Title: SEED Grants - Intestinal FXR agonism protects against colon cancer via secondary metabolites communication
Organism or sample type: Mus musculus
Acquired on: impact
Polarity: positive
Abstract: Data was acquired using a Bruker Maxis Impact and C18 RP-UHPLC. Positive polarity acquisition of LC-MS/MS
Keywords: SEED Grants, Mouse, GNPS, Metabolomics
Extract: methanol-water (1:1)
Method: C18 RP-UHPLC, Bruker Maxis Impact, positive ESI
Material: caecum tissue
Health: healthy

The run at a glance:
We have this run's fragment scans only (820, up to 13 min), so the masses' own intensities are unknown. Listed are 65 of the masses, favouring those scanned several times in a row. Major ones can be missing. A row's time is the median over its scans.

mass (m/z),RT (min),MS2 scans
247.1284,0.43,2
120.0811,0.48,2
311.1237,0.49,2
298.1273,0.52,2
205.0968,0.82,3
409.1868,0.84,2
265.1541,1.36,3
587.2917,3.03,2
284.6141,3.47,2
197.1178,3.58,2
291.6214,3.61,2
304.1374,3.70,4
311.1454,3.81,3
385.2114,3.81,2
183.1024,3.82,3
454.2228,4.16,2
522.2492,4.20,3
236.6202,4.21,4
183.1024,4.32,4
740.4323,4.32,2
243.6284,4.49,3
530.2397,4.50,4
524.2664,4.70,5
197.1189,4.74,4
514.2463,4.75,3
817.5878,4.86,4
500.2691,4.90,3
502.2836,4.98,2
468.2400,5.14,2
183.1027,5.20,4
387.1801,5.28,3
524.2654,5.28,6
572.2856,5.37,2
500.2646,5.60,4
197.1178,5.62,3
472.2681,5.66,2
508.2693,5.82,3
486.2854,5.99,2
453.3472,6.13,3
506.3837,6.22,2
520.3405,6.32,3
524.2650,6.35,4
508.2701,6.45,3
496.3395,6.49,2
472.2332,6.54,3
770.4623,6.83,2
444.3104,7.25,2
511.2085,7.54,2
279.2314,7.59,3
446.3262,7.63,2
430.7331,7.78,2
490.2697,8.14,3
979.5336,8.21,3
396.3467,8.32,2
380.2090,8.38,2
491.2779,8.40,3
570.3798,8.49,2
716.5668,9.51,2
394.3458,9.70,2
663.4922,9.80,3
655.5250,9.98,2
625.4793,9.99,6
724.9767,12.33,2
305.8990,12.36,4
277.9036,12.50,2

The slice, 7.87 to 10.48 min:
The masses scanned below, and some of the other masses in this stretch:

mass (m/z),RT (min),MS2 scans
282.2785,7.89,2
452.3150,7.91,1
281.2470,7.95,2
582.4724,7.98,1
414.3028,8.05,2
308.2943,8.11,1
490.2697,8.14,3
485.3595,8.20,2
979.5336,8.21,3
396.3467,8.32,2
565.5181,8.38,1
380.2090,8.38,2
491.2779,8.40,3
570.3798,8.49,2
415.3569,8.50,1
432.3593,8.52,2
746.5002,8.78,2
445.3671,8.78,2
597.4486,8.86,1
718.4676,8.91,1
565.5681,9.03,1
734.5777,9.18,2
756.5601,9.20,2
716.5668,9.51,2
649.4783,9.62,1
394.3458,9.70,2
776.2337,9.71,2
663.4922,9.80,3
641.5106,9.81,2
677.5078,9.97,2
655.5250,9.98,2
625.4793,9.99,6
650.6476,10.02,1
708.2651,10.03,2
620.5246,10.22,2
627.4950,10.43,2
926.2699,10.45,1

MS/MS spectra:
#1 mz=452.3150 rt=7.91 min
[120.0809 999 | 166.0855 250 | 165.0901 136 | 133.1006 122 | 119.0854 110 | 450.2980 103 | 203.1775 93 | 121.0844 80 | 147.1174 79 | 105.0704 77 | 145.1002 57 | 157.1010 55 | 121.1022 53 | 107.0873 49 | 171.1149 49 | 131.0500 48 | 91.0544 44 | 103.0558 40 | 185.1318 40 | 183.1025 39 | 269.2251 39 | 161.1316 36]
C29H42NO3+; most likely C29H41NO3 as [M+H]+. No structure assigned. Confidence 0.94. Likely class: Carboxylic acids and derivatives.

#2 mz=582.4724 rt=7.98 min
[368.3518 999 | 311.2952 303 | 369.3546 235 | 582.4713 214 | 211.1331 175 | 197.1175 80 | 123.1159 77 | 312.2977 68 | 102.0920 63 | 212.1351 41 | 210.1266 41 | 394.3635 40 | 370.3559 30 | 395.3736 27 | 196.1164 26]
Low-mass fragments fit 102.0920 C5H12NO+. Tentative formulas, best first: C34H64NO6+, score 0.77.

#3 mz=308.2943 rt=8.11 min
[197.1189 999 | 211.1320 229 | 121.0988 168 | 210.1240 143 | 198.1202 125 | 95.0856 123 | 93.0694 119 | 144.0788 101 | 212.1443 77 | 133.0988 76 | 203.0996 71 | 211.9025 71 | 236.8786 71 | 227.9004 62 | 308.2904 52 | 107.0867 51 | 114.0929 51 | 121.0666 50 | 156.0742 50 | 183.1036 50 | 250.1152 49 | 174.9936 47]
Ion formula probably C20H38NO+. This ion alone may not settle the call. Some main peaks are unassigned, so the spectrum may be mixed.

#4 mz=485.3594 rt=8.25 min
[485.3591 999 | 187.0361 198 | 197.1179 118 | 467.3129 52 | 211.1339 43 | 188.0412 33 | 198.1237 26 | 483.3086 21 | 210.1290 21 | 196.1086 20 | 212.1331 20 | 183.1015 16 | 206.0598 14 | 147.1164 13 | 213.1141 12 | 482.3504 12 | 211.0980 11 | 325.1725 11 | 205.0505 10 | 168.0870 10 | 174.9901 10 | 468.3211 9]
C29H50NaO4+; most likely C29H50O4 as [M+Na]+. No structure assigned. This ion alone may not settle the call. Confidence 0.78.

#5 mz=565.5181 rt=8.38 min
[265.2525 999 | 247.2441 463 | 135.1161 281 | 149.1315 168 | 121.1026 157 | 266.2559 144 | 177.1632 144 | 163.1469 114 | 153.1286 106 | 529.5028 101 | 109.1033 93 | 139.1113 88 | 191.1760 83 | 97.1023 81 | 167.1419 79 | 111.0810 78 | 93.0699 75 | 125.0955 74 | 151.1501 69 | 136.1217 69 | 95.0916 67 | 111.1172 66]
Ion formula probably C36H69O4+. Confidence 0.78. Likely class: Fatty Acyls. This scan alone may not settle the call.

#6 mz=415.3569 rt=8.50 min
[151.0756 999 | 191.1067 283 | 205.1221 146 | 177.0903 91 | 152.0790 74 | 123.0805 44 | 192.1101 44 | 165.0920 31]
Ion formula probably C28H47O2+. Confidence 0.87. Likely class: Prenol lipids.

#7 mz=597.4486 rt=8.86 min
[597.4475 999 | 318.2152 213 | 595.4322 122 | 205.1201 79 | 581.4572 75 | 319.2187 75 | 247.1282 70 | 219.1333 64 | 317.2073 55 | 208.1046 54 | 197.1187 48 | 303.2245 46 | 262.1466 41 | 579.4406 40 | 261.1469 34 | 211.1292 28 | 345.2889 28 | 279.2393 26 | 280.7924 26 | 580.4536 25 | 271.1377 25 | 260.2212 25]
Composition C36H62NaO5+; not identified further. This ion alone may not settle the call.

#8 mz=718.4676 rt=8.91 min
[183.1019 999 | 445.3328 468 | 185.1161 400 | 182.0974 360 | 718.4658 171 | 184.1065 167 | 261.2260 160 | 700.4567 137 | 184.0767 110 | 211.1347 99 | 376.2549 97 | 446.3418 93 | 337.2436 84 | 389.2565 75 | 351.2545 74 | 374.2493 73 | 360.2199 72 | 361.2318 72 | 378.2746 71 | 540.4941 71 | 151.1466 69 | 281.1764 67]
Losses from the precursor: H2O to 700.4567.

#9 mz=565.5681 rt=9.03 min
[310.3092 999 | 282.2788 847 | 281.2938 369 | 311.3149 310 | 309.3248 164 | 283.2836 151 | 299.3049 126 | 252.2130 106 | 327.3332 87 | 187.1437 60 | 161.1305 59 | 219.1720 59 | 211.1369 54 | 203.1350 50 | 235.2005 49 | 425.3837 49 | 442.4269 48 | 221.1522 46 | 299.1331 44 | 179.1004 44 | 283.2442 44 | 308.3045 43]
[M+H]+ of C36H72N2O2; probably N-[2-(hexadecanoylamino)ethyl]octadecanamide, CCCCCCCCCCCCCCCCCC(=O)NCCNC(=O)CCCCCCCCCCCCCCC or a near isomer. Confidence 0.70. Likely class: Fatty Acyls. This scan alone may not settle the call.

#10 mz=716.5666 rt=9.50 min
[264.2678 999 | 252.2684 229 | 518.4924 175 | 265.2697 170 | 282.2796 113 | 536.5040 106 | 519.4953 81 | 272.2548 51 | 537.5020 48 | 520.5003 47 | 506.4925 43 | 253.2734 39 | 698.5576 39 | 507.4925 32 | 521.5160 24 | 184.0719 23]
C40H78NO9+; most likely C40H77NO9 as [M+H]+. No structure assigned. Confidence 1.00.

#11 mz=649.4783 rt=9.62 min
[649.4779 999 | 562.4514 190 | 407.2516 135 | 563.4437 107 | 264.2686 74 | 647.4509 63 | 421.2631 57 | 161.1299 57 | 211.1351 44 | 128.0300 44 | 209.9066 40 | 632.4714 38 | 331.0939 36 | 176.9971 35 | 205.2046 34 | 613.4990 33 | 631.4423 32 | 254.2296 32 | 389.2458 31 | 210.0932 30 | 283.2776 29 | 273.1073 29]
Ion formula probably C35H66N2NaO7+. This scan alone may not settle the call.

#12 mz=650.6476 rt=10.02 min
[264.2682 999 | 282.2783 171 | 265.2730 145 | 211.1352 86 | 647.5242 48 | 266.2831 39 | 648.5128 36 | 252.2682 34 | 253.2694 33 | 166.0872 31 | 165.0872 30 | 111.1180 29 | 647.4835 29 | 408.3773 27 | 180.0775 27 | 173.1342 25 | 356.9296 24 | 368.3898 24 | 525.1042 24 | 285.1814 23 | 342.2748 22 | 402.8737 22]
Tentatively the lipid Cer 42:1;O2 (C42H83NO3, [M+H]+). Confidence 0.58.

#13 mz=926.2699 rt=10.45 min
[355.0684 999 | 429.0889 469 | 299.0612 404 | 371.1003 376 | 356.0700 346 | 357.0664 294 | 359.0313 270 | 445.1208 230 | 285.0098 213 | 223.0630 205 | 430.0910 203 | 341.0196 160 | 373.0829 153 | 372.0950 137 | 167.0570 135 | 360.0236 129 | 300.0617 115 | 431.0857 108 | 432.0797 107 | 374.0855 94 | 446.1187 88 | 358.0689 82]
Likely siloxane background ion. Confidence 0.95.

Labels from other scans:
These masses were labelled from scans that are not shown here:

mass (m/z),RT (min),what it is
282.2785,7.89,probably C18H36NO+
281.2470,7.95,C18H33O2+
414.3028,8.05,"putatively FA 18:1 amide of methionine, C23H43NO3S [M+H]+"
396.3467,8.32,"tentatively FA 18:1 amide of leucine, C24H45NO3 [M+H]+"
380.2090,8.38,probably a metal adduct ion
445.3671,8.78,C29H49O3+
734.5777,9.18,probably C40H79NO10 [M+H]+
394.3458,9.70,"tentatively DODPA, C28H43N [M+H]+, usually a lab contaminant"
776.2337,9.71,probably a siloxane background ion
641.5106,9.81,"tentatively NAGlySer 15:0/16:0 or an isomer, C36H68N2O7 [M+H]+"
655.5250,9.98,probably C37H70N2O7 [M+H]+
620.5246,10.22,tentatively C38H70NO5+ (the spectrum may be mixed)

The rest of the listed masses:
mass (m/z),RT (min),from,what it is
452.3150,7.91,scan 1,probably C29H41NO3 [M+H]+
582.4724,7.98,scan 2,unlabelled
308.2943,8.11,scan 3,tentatively C20H38NO+ (the spectrum may be mixed)
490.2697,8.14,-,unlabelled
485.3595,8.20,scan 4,probably C29H50O4 [M+Na]+
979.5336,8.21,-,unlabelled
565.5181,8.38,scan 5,tentatively C36H69O4+
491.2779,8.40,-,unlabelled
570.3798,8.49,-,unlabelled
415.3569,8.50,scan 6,tentatively C28H47O2+
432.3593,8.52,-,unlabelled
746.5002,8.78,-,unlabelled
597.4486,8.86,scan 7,probably C36H62NaO5+
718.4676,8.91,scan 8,unlabelled
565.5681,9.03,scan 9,"likely N-[2-(hexadecanoylamino)ethyl]octadecanamide or an isomer, C36H72N2O2 [M+H]+, usually a lab contaminant"
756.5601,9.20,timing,probably [M+Na]+ of the molecule that gives 734.5777 (C40H79NO10)
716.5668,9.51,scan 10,probably C40H77NO9 [M+H]+
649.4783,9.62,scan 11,tentatively C35H66N2NaO7+
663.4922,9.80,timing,probably [M+Na]+ of the molecule that gives 641.5106 (tentatively NAGlySer 15:0/16:0 or an isomer)
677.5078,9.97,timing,probably [M+Na]+ of the molecule that gives 655.5250 (C37H70N2O7)
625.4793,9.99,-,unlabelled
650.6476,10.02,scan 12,"tentatively Cer 42:1;O2, C42H83NO3 [M+H]+"
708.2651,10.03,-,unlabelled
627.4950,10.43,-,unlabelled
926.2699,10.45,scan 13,probably a siloxane background ion

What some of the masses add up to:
- At 9.18 min, 2 masses probably come from one molecule, C40H79NO10: 734.5777 [M+H]+ and 756.5601 [M+Na]+.
- At 9.81 min, 2 masses probably come from one molecule, tentatively NAGlySer 15:0/16:0 or an isomer (C36H68N2O7): 641.5106 [M+H]+ and 663.4922 [M+Na]+.
- At 9.98 min, 2 masses probably come from one molecule, C37H70N2O7: 655.5250 [M+H]+ and 677.5078 [M+Na]+.